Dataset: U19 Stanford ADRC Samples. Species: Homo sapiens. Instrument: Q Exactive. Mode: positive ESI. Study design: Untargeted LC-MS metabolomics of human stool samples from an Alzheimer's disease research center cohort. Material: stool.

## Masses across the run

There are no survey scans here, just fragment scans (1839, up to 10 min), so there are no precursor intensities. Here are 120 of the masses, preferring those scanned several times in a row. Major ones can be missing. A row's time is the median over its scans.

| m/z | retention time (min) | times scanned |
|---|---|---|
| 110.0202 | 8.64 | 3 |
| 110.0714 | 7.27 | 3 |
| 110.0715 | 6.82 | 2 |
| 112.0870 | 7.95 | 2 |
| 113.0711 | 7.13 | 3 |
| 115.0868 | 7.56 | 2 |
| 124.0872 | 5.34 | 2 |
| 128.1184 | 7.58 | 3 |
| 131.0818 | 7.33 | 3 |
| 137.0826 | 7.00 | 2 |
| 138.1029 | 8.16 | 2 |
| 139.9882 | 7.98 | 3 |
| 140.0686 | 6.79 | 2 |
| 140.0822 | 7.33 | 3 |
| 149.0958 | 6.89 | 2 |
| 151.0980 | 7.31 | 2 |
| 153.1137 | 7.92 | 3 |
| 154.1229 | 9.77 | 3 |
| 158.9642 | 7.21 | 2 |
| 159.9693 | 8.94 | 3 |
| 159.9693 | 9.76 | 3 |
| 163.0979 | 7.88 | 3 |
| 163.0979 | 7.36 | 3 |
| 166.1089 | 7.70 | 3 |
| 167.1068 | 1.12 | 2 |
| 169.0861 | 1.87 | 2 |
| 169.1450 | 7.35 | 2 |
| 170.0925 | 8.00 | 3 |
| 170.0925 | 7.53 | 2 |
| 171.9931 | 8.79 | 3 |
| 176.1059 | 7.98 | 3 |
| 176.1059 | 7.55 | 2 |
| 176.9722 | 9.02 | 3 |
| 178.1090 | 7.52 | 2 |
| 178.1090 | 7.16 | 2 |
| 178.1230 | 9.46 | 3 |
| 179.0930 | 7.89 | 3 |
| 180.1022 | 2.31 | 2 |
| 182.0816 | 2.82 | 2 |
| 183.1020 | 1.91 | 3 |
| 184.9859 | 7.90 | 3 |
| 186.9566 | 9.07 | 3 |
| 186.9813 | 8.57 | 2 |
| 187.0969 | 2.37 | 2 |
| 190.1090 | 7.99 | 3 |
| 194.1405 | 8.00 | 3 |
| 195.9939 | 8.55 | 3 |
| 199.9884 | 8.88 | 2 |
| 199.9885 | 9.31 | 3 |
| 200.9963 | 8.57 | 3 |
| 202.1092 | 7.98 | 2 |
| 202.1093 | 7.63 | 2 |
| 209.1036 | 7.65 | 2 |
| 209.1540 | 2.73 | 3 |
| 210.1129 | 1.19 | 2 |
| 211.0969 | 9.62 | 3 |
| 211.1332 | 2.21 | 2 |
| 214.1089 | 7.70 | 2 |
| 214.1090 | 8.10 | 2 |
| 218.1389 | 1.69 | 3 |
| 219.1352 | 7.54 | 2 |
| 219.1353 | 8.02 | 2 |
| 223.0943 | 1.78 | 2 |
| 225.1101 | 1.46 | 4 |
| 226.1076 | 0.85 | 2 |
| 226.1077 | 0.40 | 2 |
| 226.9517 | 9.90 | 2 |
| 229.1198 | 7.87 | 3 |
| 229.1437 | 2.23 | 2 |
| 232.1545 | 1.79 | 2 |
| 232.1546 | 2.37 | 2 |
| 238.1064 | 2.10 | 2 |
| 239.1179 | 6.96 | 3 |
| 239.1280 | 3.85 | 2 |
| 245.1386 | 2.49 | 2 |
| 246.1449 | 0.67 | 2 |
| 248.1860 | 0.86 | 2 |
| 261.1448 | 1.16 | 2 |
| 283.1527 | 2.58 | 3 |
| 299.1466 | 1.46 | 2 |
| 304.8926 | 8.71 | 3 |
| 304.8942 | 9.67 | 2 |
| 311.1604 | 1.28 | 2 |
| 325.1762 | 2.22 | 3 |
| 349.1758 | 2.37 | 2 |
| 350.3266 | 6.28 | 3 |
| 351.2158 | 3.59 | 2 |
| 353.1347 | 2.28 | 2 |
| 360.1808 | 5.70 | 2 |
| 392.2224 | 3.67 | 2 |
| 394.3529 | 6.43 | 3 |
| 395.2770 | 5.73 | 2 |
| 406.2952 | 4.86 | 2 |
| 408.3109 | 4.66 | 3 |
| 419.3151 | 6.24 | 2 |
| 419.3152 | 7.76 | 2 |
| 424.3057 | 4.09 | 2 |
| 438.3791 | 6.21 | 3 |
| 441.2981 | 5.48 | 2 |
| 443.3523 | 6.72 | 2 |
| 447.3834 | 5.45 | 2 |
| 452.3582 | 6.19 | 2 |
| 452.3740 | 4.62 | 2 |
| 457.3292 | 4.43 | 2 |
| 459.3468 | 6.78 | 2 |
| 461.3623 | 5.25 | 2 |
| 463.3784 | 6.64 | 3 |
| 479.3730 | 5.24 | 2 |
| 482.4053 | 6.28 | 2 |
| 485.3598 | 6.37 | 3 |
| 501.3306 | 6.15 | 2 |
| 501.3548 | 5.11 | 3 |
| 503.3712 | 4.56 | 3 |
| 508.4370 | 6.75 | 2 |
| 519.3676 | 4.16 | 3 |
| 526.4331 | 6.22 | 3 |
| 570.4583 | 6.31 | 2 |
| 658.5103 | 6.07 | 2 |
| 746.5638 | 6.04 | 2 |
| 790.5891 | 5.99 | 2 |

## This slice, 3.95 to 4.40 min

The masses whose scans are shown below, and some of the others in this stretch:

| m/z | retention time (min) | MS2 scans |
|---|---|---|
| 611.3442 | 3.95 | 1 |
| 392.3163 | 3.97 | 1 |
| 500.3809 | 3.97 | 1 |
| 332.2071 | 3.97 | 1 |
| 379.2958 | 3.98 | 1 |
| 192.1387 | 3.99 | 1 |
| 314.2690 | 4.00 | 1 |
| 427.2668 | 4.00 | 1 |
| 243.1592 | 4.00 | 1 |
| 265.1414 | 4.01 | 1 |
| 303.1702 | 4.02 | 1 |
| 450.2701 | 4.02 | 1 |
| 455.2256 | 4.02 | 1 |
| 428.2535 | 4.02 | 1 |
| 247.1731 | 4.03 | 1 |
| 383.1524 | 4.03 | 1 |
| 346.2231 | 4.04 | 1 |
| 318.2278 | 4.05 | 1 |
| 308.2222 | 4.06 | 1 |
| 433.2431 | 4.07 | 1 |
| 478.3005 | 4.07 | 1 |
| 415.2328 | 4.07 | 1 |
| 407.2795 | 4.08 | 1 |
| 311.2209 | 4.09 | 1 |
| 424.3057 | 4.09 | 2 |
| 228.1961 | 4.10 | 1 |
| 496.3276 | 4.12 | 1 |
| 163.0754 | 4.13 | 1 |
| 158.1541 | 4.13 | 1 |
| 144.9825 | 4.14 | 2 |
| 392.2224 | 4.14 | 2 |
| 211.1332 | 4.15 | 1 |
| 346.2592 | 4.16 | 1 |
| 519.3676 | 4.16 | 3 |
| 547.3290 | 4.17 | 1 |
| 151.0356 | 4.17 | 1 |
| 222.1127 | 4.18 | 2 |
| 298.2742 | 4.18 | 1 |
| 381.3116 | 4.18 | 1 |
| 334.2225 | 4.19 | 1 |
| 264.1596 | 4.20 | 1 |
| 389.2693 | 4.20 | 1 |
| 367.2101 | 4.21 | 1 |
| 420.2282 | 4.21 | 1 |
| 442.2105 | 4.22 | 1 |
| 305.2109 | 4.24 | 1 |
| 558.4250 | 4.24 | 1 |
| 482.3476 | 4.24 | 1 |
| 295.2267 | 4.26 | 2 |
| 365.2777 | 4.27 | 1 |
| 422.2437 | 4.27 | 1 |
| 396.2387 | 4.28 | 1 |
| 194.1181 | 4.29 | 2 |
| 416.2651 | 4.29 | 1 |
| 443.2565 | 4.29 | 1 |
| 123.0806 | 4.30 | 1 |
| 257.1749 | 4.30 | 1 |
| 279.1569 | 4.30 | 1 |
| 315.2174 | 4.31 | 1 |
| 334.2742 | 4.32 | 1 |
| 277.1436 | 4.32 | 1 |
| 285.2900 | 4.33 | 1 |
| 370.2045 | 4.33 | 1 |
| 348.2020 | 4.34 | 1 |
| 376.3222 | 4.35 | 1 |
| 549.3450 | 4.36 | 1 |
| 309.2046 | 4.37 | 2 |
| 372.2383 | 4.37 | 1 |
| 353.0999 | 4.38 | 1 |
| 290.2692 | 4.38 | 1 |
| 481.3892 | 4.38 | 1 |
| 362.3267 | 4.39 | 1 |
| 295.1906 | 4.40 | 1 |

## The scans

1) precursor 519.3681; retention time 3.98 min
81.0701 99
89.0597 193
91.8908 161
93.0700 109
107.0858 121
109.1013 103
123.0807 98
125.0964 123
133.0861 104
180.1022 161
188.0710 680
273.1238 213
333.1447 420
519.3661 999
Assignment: By mass alone: 133.0861 C6H13O3+, 125.0964 C8H13O+, 123.0807 C8H11O+, 109.1013 C8H13+, 107.0858 C8H11+, 93.0700 C7H9+, 89.0597 C4H9O2+, 81.0701 C6H9+. Commonly read as 133.0861 (polyethylene glycol unit), 89.0597 (polyethylene glycol unit), though other structures fit.

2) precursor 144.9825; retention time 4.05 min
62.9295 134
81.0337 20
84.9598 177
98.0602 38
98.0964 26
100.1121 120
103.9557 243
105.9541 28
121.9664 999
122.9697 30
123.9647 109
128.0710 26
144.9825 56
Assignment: Reads as inorganic or metal-containing ion. Confidence 0.80.

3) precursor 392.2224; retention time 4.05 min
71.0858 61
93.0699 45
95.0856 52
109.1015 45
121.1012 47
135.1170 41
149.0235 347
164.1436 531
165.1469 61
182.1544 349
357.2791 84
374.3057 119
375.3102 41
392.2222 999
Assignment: Formula C25H30NO3, ion [M]+. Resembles Trospium (O=C(OC1CC2CCC(C1)[N+]21CCCC1)C(O)(c1ccccc1)c1ccccc1) but not peak for peak; possibly an isomer.
Assigned peaks: m/z 392.2222 C25H30NO3+ (precursor); m/z 182.1544 C11H20NO+; m/z 164.1436 C11H18N+; m/z 149.0235 C8H5O3+; m/z 71.0858 C5H11+

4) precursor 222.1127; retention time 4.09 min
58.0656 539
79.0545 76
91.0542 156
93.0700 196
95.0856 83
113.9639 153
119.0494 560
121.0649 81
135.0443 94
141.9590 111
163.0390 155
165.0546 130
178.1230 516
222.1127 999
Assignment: Ion formula C12H16NO3+; adduct and structure open. Confidence 1.00.
Assigned peaks: m/z 222.1127 C12H16NO3+ (precursor); m/z 178.1230 C11H16NO+ (CO2 lost); m/z 165.0546 C9H9O3+ (C3H7N lost); m/z 163.0390 C9H7O3+ (C3H9N lost); m/z 135.0443 C8H7O2+ (C4H9NO lost); m/z 121.0649 C8H9O+; m/z 119.0494 C8H7O+; m/z 95.0856 C7H11+; m/z 93.0700 C7H9+; m/z 91.0542 C7H7+; m/z 79.0545 C6H7+; m/z 58.0656 C3H8N+

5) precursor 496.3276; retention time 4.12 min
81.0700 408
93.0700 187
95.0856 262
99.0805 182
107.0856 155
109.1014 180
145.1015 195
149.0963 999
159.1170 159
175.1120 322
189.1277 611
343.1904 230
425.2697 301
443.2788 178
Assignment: Ion C27H46NO7+, likely [M+NH4]+ of C27H42O7; structure open. Confidence 0.95.
Assigned peaks: m/z 443.2788 C27H39O5+ (2 H2O + NH3 lost); m/z 425.2697 C27H37O4+; m/z 189.1277 C13H17O+; m/z 175.1120 C12H15O+; m/z 159.1170 C12H15+; m/z 149.0963 C10H13O+; m/z 145.1015 C11H13+; m/z 109.1014 C8H13+; m/z 107.0856 C8H11+; m/z 99.0805 C6H11O+; m/z 95.0856 C7H11+; m/z 93.0700 C7H9+; m/z 81.0700 C6H9+

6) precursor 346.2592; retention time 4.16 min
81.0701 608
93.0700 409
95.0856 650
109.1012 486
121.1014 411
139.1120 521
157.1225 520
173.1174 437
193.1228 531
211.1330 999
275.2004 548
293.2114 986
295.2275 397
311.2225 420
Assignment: Ion C18H36NO5+, likely [M+NH4]+ of C18H32O5; structure open. Confidence 0.96.
Assigned peaks: m/z 311.2225 C18H31O4+ (H2O + NH3 lost); m/z 293.2114 C18H29O3+ (2 H2O + NH3 lost); m/z 275.2004 C18H27O2+; m/z 173.1174 C9H17O3+; m/z 157.1225 C9H17O2+; m/z 139.1120 C9H15O+; m/z 121.1014 C9H13+; m/z 109.1012 C8H13+; m/z 95.0856 C7H11+; m/z 93.0700 C7H9+; m/z 81.0701 C6H9+

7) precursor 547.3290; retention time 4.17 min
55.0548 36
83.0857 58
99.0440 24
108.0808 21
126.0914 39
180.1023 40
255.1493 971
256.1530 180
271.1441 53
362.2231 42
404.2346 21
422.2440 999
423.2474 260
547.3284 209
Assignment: Ion C32H43N4O4+, likely [M+H]+ of C32H42N4O4; structure open. Confidence 0.79.
Assigned peaks: m/z 547.3284 C32H43N4O4+ (precursor); m/z 422.2440 C25H32N3O3+; m/z 362.2231 C23H28N3O+; m/z 271.1441 C16H19N2O2+; m/z 255.1493 C16H19N2O+; m/z 180.1023 C10H14NO2+; m/z 83.0857 C6H11+

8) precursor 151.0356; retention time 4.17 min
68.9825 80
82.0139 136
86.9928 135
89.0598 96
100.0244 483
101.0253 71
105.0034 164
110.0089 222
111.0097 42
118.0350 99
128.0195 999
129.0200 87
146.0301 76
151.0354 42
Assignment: Probably not a sample metabolite as such: magnesium adduct ion, MgC5H7N2O2+. Confidence 0.79.

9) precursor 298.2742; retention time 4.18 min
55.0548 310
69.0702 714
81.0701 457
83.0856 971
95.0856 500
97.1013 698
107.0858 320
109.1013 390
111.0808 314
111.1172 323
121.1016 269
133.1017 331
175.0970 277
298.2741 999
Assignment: Ion formula C18H36NO2+; adduct and structure open. Confidence 1.00.
Assigned peaks: m/z 298.2741 C18H36NO2+ (precursor); m/z 133.1017 C10H13+; m/z 121.1016 C9H13+; m/z 111.1172 C8H15+; m/z 111.0808 C7H11O+; m/z 109.1013 C8H13+; m/z 107.0858 C8H11+; m/z 97.1013 C7H13+; m/z 95.0856 C7H11+; m/z 83.0856 C6H11+; m/z 81.0701 C6H9+; m/z 69.0702 C5H9+; m/z 55.0548 C4H7+

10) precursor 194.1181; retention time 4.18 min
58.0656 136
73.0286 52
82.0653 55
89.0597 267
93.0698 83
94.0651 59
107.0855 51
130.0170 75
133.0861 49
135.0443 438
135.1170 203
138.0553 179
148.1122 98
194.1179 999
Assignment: Ion C11H16NO2+, likely [M+H]+ of C11H15NO2; structure open. Confidence 0.84.
Assigned peaks: m/z 194.1179 C11H16NO2+ (precursor); m/z 148.1122 C10H14N+ (CH2O2 lost); m/z 138.0553 C7H8NO2+ (C4H8 lost); m/z 135.1170 C10H15+ (CHNO2 lost); m/z 135.0443 C8H7O2+ (C3H9N lost); m/z 107.0855 C8H11+ (C3H5NO2 lost); m/z 94.0651 C6H8N+; m/z 93.0698 C7H9+; m/z 82.0653 C5H8N+; m/z 73.0286 C3H5O2+; m/z 58.0656 C3H8N+

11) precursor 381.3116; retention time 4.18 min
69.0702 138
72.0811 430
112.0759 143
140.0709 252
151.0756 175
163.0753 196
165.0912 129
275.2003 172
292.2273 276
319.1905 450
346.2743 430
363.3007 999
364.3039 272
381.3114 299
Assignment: Ion C22H41N2O3+, likely [M+H]+ of C22H40N2O3; structure open. Confidence 0.90.
Assigned peaks: m/z 381.3114 C22H41N2O3+ (precursor); m/z 363.3007 C22H39N2O2+ (H2O lost); m/z 346.2743 C22H36NO2+ (H2O + NH3 lost); m/z 292.2273 C18H30NO2+ (C4H11NO lost); m/z 165.0912 C10H13O2+; m/z 163.0753 C10H11O2+; m/z 151.0756 C9H11O2+; m/z 140.0709 C7H10NO2+; m/z 112.0759 C6H10NO+; m/z 72.0811 C4H10N+; m/z 69.0702 C5H9+

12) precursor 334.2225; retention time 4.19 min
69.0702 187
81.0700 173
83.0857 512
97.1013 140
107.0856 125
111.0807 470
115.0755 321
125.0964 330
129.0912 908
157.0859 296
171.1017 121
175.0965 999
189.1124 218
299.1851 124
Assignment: Ion C16H32NO6+, likely [M+NH4]+ of C16H28O6; structure open. Confidence 0.95.
Assigned peaks: m/z 299.1851 C16H27O5+ (H2O + NH3 lost); m/z 189.1124 C9H17O4+; m/z 175.0965 C8H15O4+; m/z 171.1017 C9H15O3+; m/z 157.0859 C8H13O3+; m/z 129.0912 C7H13O2+; m/z 125.0964 C8H13O+; m/z 115.0755 C6H11O2+; m/z 111.0807 C7H11O+; m/z 107.0856 C8H11+; m/z 97.1013 C7H13+; m/z 83.0857 C6H11+; m/z 81.0700 C6H9+; m/z 69.0702 C5H9+

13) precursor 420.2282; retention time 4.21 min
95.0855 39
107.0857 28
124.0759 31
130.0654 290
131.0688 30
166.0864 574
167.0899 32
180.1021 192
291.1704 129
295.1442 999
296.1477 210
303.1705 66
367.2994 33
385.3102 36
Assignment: Ion C25H30N3O3+, likely [M+H]+ of C25H29N3O3; structure open. Confidence 0.80.
Assigned peaks: m/z 303.1705 C17H23N2O3+; m/z 295.1442 C18H19N2O2+; m/z 291.1704 C16H23N2O3+; m/z 180.1021 C10H14NO2+; m/z 166.0864 C9H12NO2+; m/z 130.0654 C9H8N+

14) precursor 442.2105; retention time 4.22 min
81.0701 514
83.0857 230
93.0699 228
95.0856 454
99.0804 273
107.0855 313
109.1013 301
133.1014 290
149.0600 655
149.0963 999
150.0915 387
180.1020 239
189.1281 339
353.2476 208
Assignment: Comes out with scan 13, and the two masses fit one molecule, C25H29N3O3, as [M+H]+ there and [M+Na]+ here. That would make the ion C25H29N3NaO3+.
Assigned peaks: m/z 189.1281 C13H17O+; m/z 180.1020 C10H14NO2+; m/z 150.0915 C9H12NO+; m/z 149.0963 C10H13O+; m/z 149.0600 C9H9O2+; m/z 133.1014 C10H13+; m/z 109.1013 C8H13+; m/z 107.0855 C8H11+; m/z 99.0804 C6H11O+; m/z 95.0856 C7H11+; m/z 93.0699 C7H9+; m/z 83.0857 C6H11+; m/z 81.0701 C6H9+

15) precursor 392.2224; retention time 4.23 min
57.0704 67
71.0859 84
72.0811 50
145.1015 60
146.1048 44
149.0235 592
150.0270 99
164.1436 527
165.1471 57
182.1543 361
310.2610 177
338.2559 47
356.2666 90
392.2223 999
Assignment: C25H30NO3, [M]+: Trospium or an isomer (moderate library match). O=C(OC1CC2CCC(C1)[N+]21CCCC1)C(O)(c1ccccc1)c1ccccc1.
Assigned peaks: m/z 392.2223 C25H30NO3+ (precursor); m/z 182.1543 C11H20NO+; m/z 164.1436 C11H18N+; m/z 149.0235 C8H5O3+; m/z 71.0859 C5H11+; m/z 57.0704 C4H9+

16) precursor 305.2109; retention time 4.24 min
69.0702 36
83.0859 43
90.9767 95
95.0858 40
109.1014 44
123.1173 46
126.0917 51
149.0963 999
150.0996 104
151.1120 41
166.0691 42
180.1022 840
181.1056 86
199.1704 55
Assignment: Ion C19H29O3+, likely [M+H]+ of C19H28O3; structure open. Confidence 0.93.
Assigned peaks: m/z 199.1704 C12H23O2+; m/z 151.1120 C10H15O+; m/z 149.0963 C10H13O+; m/z 123.1173 C9H15+; m/z 109.1014 C8H13+; m/z 83.0859 C6H11+
Structure candidates for C19H28O3 [M+H]+, most likely first: Cc1cc(C)c2c(c1C)OC(C)(CCCC(C)C(=O)O)CC2 (in silico), p=15%; none of these, p=85%

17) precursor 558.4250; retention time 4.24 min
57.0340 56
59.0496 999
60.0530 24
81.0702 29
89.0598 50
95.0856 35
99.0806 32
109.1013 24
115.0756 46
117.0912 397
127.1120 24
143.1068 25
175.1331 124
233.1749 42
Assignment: By mass alone: 117.0912 C6H13O2+, 59.0496 C3H7O+, 57.0340 C3H5O+.

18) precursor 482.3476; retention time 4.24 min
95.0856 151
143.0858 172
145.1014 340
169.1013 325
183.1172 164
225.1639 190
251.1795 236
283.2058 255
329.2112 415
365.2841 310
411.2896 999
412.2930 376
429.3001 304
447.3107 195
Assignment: Ion C27H48NO6+, likely [M+NH4]+ of C27H44O6; structure open. Confidence 0.95. Likely class: Steroids and steroid derivatives.
Assigned peaks: m/z 447.3107 C27H43O5+ (H2O + NH3 lost); m/z 429.3001 C27H41O4+ (2 H2O + NH3 lost); m/z 411.2896 C27H39O3+; m/z 365.2841 C26H37O+; m/z 251.1795 C19H23+; m/z 225.1639 C17H21+; m/z 183.1172 C14H15+; m/z 169.1013 C13H13+; m/z 145.1014 C11H13+; m/z 143.0858 C11H11+; m/z 95.0856 C7H11+
Structure candidates for C27H44O6 [M+NH4]+, most likely first: Ecdysone, CC(C(O)CCC(C)(C)O)C1CCC2(O)C3=CC(=O)C4CC(O)C(O)CC4(C)C3CCC12C, p=15%; Ponasterone A, CC(C)CCC(O)C(C)(O)C1CCC2(O)C3=CC(=O)C4CC(O)C(O)CC4(C)C3CCC12C, p=8%; CC(=CCCC(C)C1CCC2C3C(O)CC4CC(O)CC(O)C4(C)C3CC(O)C12C)C(=O)O, p=3%; none of these, p=74%

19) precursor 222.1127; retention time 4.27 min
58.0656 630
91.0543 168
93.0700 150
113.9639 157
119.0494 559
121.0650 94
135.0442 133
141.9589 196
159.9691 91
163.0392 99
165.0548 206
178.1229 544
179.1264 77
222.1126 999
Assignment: Ion formula C12H16NO3+; adduct and structure open. Confidence 1.00.
Assigned peaks: m/z 222.1126 C12H16NO3+ (precursor); m/z 178.1229 C11H16NO+ (CO2 lost); m/z 165.0548 C9H9O3+ (C3H7N lost); m/z 163.0392 C9H7O3+ (C3H9N lost); m/z 135.0442 C8H7O2+ (C4H9NO lost); m/z 121.0650 C8H9O+; m/z 119.0494 C8H7O+; m/z 93.0700 C7H9+; m/z 91.0543 C7H7+; m/z 58.0656 C3H8N+

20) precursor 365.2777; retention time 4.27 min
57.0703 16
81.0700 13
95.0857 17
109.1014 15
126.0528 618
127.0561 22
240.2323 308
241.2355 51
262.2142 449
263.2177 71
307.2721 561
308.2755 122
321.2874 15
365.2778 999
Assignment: Lauramidopropyl betaine, CCCCCCCCCCCC(=O)NCCC[N+](C)(C)CC(=O)[O-] or a close isomer (C19H38N2O3, [M+Na]+). Confidence 0.92. Likely class: Carboxylic acids and derivatives.
Assigned peaks: m/z 365.2778 C19H38N2NaO3+ (precursor); m/z 307.2721 C17H36N2NaO+ (C2H2O2 lost); m/z 262.2142 C15H29NNaO+; m/z 240.2323 C15H30NO+; m/z 126.0528 C4H9NNaO2+

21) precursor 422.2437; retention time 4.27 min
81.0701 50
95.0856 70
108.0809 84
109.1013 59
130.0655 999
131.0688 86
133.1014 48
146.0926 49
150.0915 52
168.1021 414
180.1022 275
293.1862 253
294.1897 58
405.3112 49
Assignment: Ion C25H32N3O3+, likely [M+H]+ of C25H31N3O3; structure open. Confidence 0.86.
Assigned peaks: m/z 293.1862 C16H25N2O3+; m/z 180.1022 C10H14NO2+; m/z 168.1021 C9H14NO2+; m/z 150.0915 C9H12NO+; m/z 146.0926 C5H12N3O2+; m/z 133.1014 C10H13+; m/z 130.0655 C9H8N+; m/z 109.1013 C8H13+; m/z 108.0809 C7H10N+; m/z 95.0856 C7H11+; m/z 81.0701 C6H9+

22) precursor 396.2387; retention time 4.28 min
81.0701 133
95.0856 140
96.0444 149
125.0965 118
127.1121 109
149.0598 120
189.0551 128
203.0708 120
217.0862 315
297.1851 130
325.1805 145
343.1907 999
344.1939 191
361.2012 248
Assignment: Ion C21H34NO6+, likely [M+NH4]+ of C21H30O6; structure open. Confidence 0.95.
Assigned peaks: m/z 361.2012 C21H29O5+ (H2O + NH3 lost); m/z 343.1907 C21H27O4+ (2 H2O + NH3 lost); m/z 325.1805 C21H25O3+; m/z 297.1851 C20H25O2+; m/z 217.0862 C13H13O3+; m/z 203.0708 C12H11O3+; m/z 189.0551 C11H9O3+; m/z 149.0598 C9H9O2+; m/z 127.1121 C8H15O+; m/z 125.0965 C8H13O+; m/z 95.0856 C7H11+; m/z 81.0701 C6H9+

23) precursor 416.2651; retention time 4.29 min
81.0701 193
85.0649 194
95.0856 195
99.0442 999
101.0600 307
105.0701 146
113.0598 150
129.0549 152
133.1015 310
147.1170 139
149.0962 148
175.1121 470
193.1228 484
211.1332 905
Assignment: Ion C21H38NO7+, likely [M+NH4]+ of C21H34O7; structure open. Confidence 0.93.
Assigned peaks: m/z 211.1332 C12H19O3+; m/z 193.1228 C12H17O2+; m/z 175.1121 C12H15O+; m/z 149.0962 C10H13O+; m/z 147.1170 C11H15+; m/z 133.1015 C10H13+; m/z 129.0549 C6H9O3+; m/z 113.0598 C6H9O2+; m/z 105.0701 C8H9+; m/z 101.0600 C5H9O2+; m/z 99.0442 C5H7O2+; m/z 95.0856 C7H11+; m/z 85.0649 C5H9O+; m/z 81.0701 C6H9+

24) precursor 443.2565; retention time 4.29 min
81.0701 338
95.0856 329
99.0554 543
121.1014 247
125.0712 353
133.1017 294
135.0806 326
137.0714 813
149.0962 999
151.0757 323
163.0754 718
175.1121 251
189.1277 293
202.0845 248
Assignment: By mass alone: 151.0757 C9H11O2+, 149.0962 C10H13O+, 137.0714 C7H9N2O+, 135.0806 C9H11O+, 133.1017 C10H13+, 125.0712 C6H9N2O+, 121.1014 C9H13+, 99.0554 C4H7N2O+, 95.0856 C7H11+, 81.0701 C6H9+. Tentative formulas, best first: C22H39N2O5S+, score 0.38.

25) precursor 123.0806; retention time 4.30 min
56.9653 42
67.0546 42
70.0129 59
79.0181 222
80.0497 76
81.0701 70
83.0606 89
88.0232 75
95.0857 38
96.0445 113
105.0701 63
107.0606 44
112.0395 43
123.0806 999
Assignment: Ion C8H11O+, likely [M+H]+ of C8H10O; structure open.

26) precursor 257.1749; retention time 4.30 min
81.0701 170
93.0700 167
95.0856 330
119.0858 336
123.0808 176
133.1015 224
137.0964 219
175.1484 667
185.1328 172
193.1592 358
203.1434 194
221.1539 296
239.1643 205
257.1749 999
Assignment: A weak lead: FA 14:2;O2, C14H24O4, [M+H]+. Confidence 0.65.
Assigned peaks: m/z 257.1749 C14H25O4+ (precursor); m/z 239.1643 C14H23O3+ (H2O lost); m/z 221.1539 C14H21O2+ (2 H2O lost); m/z 203.1434 C14H19O+ (3 H2O lost); m/z 193.1592 C13H21O+ (CH2O2 + H2O lost); m/z 185.1328 C14H17+; m/z 175.1484 C13H19+; m/z 137.0964 C9H13O+; m/z 133.1015 C10H13+; m/z 123.0808 C8H11O+; m/z 119.0858 C9H11+; m/z 95.0856 C7H11+; m/z 93.0700 C7H9+; m/z 81.0701 C6H9+

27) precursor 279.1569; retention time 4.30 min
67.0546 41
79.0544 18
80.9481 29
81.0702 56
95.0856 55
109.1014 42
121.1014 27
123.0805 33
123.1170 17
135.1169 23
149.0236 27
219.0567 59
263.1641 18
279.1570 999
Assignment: Comes out with scan 26, and the two masses fit one molecule, C14H24O4, as [M+H]+ there and [M+Na]+ here. So this ion is probably C14H24NaO4+.
Assigned peaks: m/z 279.1570 C14H24NaO4+ (precursor); m/z 135.1169 C10H15+; m/z 123.1170 C9H15+; m/z 123.0805 C8H11O+; m/z 121.1014 C9H13+; m/z 109.1014 C8H13+; m/z 95.0856 C7H11+; m/z 81.0702 C6H9+; m/z 79.0544 C6H7+; m/z 67.0546 C5H7+

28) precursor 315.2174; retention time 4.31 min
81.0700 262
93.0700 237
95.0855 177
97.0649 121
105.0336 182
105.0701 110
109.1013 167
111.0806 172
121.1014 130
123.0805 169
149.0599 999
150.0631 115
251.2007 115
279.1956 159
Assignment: Ion formula probably C17H31O5+. Confidence 0.64.
Assigned peaks: m/z 279.1956 C17H27O3+ (2 H2O lost); m/z 251.2007 C16H27O2+ (CH2O2 + H2O lost); m/z 149.0599 C9H9O2+; m/z 123.0805 C8H11O+; m/z 121.1014 C9H13+; m/z 111.0806 C7H11O+; m/z 109.1013 C8H13+; m/z 105.0701 C8H9+; m/z 105.0336 C7H5O+; m/z 97.0649 C6H9O+; m/z 95.0855 C7H11+; m/z 93.0700 C7H9+; m/z 81.0700 C6H9+

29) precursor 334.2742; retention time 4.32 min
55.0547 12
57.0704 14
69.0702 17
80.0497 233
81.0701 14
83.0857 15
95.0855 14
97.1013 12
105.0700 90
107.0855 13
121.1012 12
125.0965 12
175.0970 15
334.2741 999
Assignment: [M]+ of C21H36NO2; a weak lead is 16-pyridin-1-ium-1-ylhexadecanoic acid, O=C(O)CCCCCCCCCCCCCCC[n+]1ccccc1 or something close to it. Confidence 0.67.
Assigned peaks: m/z 334.2741 C21H36NO2+ (precursor); m/z 125.0965 C8H13O+; m/z 121.1012 C9H13+; m/z 107.0855 C8H11+; m/z 105.0700 C8H9+; m/z 97.1013 C7H13+; m/z 95.0855 C7H11+; m/z 83.0857 C6H11+; m/z 81.0701 C6H9+; m/z 80.0497 C5H6N+; m/z 69.0702 C5H9+; m/z 57.0704 C4H9+; m/z 55.0547 C4H7+

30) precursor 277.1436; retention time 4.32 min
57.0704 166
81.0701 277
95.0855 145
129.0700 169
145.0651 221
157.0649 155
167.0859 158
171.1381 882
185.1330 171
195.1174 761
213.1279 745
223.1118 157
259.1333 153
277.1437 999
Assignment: Ion formula C16H21O4+; adduct and structure open. Confidence 0.90.
Assigned peaks: m/z 277.1437 C16H21O4+ (precursor); m/z 259.1333 C16H19O3+ (H2O lost); m/z 223.1118 C16H15O+ (3 H2O lost); m/z 213.1279 C15H17O+ (CH2O2 + H2O lost); m/z 195.1174 C15H15+; m/z 185.1330 C14H17+ (C2H4O4 lost); m/z 167.0859 C13H11+; m/z 157.0649 C11H9O+; m/z 145.0651 C10H9O+; m/z 129.0700 C10H9+; m/z 95.0855 C7H11+; m/z 81.0701 C6H9+; m/z 57.0704 C4H9+

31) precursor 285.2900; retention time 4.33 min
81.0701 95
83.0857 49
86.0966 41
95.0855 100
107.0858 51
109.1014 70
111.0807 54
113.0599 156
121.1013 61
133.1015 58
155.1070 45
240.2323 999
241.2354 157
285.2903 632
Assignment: Ion C17H37N2O+, likely [M+H]+ of C17H36N2O; structure open. This scan alone may not settle the call. Confidence 0.91.
Assigned peaks: m/z 285.2903 C17H37N2O+ (precursor); m/z 240.2323 C15H30NO+ (C2H7N lost); m/z 133.1015 C10H13+; m/z 121.1013 C9H13+; m/z 111.0807 C7H11O+; m/z 109.1014 C8H13+; m/z 107.0858 C8H11+; m/z 95.0855 C7H11+; m/z 86.0966 C5H12N+; m/z 83.0857 C6H11+; m/z 81.0701 C6H9+
Structure candidates for C17H36N2O [M+H]+, most likely first: N-[3-(Dimethylamino)propyl]dodecanamide, CCCCCCCCCCCC(=O)NCCCN(C)C, p=9%; N-[2-(dimethylamino)ethyl]tridecanamide, CCCCCCCCCCCCC(=O)NCCN(C)C, p=4%; none of these, p=87%

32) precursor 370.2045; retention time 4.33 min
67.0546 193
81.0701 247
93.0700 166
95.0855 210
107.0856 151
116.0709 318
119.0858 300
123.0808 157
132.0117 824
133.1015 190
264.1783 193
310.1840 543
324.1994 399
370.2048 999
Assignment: Ion C19H32NO4S+, likely [M+H]+ of C19H31NO4S; structure open. Confidence 0.84. Likely class: Carboxylic acids and derivatives.
Assigned peaks: m/z 370.2048 C19H32NO4S+ (precursor); m/z 324.1994 C18H30NO2S+ (CH2O2 lost); m/z 310.1840 C17H28NO2S+ (C2H4O2 lost); m/z 264.1783 C16H26NS+; m/z 133.1015 C10H13+; m/z 132.0117 C4H6NO2S+; m/z 123.0808 C8H11O+; m/z 119.0858 C9H11+; m/z 116.0709 C5H10NO2+; m/z 107.0856 C8H11+; m/z 95.0855 C7H11+; m/z 93.0700 C7H9+; m/z 81.0701 C6H9+; m/z 67.0546 C5H7+

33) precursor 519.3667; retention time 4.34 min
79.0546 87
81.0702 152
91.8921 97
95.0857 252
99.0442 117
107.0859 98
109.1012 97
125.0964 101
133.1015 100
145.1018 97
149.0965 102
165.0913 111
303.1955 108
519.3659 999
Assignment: By mass alone: 149.0965 C10H13O+, 145.1018 C11H13+, 133.1015 C10H13+, 125.0964 C8H13O+, 109.1012 C8H13+, 107.0859 C8H11+, 99.0442 C5H7O2+, 95.0857 C7H11+, 81.0702 C6H9+, 79.0546 C6H7+. Tentative formulas, best first: C31H51O6+, score 0.27.

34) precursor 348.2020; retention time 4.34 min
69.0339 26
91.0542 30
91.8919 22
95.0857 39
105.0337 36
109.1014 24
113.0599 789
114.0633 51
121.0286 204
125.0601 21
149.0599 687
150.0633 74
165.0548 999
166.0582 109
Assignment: Ion formula probably C16H30NO7+. Confidence 0.50.
Assigned peaks: m/z 165.0548 C9H9O3+; m/z 149.0599 C9H9O2+; m/z 121.0286 C7H5O2+; m/z 113.0599 C6H9O2+
Structure candidates for C16H26O7 [M+NH4]+, most likely first: Tetraethylene glycol dimethacrylate, C=C(C)C(=O)OCCOCCOCCOCCOC(=O)C(=C)C, p=43%; none of these, p=57%

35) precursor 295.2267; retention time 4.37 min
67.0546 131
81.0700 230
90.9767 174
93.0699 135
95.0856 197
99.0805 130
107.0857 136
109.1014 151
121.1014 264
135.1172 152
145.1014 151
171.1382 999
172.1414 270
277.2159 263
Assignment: Ion formula C18H31O3+; adduct and structure open. Confidence 1.00.
Assigned peaks: m/z 277.2159 C18H29O2+ (H2O lost); m/z 171.1382 C10H19O2+; m/z 145.1014 C11H13+; m/z 135.1172 C10H15+; m/z 121.1014 C9H13+; m/z 109.1014 C8H13+; m/z 107.0857 C8H11+; m/z 99.0805 C6H11O+; m/z 95.0856 C7H11+; m/z 93.0699 C7H9+; m/z 81.0700 C6H9+; m/z 67.0546 C5H7+

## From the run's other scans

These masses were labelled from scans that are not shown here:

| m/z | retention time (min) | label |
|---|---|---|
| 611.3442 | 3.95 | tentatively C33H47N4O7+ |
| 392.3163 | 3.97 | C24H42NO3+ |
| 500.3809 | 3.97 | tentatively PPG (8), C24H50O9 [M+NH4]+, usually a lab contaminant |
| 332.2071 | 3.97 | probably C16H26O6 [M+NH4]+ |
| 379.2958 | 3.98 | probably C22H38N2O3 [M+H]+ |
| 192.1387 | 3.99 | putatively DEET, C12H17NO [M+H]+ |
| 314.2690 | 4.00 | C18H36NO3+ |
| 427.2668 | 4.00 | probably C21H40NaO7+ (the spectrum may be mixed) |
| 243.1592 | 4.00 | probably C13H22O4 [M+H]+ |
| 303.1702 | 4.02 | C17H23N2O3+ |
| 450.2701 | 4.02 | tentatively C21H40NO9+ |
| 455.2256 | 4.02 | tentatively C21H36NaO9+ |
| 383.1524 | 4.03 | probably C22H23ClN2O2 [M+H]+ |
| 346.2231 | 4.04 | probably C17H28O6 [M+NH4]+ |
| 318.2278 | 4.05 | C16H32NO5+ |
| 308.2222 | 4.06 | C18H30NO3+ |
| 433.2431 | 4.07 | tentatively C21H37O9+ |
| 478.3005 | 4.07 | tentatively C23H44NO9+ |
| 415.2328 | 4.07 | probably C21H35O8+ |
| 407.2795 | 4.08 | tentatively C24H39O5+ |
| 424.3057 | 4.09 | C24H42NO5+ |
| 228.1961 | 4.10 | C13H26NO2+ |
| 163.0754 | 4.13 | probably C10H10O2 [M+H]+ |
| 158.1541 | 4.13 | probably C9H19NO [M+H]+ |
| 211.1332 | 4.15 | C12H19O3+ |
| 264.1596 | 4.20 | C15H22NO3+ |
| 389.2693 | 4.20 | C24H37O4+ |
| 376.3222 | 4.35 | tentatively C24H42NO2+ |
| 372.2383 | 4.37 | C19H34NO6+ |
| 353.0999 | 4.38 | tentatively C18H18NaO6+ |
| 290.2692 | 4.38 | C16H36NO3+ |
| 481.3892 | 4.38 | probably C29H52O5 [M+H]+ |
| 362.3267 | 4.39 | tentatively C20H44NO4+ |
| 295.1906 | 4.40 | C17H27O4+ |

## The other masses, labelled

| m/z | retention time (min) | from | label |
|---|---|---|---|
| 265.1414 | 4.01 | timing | probably [M+Na]+ of the molecule that gives 243.1592 (C13H22O4) |
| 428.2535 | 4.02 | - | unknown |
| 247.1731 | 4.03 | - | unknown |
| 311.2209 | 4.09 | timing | probably [M+H-H2O]+ of the molecule that gives 346.2592 (C18H32O5) |
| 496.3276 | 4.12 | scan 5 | probably C27H42O7 [M+NH4]+ |
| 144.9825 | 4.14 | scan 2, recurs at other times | probably an inorganic or metal-containing ion (perhaps background, or a peak's tail) |
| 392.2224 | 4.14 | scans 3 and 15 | tentatively Trospium or an isomer, C25H30NO3 [M]+ |
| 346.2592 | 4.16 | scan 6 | probably C18H32O5 [M+NH4]+ |
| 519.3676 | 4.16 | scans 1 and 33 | unknown |
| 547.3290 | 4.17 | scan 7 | probably C32H42N4O4 [M+H]+ |
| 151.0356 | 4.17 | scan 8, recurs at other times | probably a magnesium adduct ion (perhaps background, or a peak's tail) |
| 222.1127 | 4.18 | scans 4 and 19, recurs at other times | C12H16NO3+ (perhaps background, or a peak's tail) |
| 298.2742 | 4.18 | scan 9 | C18H36NO2+ |
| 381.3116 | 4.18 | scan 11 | probably C22H40N2O3 [M+H]+ |
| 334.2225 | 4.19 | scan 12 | probably C16H28O6 [M+NH4]+ |
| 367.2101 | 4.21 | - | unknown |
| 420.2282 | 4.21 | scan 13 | probably C25H29N3O3 [M+H]+ |
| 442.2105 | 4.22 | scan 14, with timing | probably [M+Na]+ of the molecule that gives 420.2282 (C25H29N3O3) |
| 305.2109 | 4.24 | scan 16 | probably C19H28O3 [M+H]+ |
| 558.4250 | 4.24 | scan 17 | unknown |
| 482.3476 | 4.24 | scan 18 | probably C27H44O6 [M+NH4]+ |
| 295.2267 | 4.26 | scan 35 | C18H31O3+ |
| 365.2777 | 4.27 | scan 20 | Lauramidopropyl betaine or an isomer, C19H38N2O3 [M+Na]+, usually a lab contaminant |
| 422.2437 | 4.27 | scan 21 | probably C25H31N3O3 [M+H]+ |
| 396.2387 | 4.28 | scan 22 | probably C21H30O6 [M+NH4]+ |
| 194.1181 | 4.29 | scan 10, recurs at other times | probably C11H15NO2 [M+H]+ (perhaps background, or a peak's tail) |
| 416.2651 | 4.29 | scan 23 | probably C21H34O7 [M+NH4]+ |
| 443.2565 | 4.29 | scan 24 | unknown |
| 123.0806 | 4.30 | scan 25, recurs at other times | probably C8H10O [M+H]+ (perhaps background, or a peak's tail) |
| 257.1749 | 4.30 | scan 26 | tentatively FA 14:2;O2, C14H24O4 [M+H]+ |
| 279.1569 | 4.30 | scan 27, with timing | probably [M+Na]+ of the molecule that gives 257.1749 (tentatively FA 14:2;O2) |
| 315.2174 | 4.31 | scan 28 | tentatively C17H31O5+ |
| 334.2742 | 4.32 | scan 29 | tentatively 16-pyridin-1-ium-1-ylhexadecanoic acid or an isomer, C21H36NO2 [M]+ |
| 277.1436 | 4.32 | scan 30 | C16H21O4+ |
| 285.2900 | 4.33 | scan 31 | probably C17H36N2O [M+H]+ |
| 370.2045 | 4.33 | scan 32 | probably C19H31NO4S [M+H]+ |
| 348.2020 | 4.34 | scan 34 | tentatively C16H30NO7+ |
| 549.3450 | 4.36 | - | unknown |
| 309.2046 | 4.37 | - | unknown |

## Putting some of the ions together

- At 4.00 min, 2 masses probably come from one molecule, C13H22O4: 243.1592 [M+H]+ and 265.1414 [M+Na]+.
- At 4.16 min, 2 masses probably come from one molecule, C18H32O5: 346.2592 [M+NH4]+ and 311.2209 [M+H-H2O]+.
- At 4.21 min, 2 masses probably come from one molecule, C25H29N3O3: 420.2282 [M+H]+ and 442.2105 [M+Na]+.
- At 4.30 min, 2 masses probably come from one molecule, tentatively FA 14:2;O2 (C14H24O4): 257.1749 [M+H]+ and 279.1569 [M+Na]+.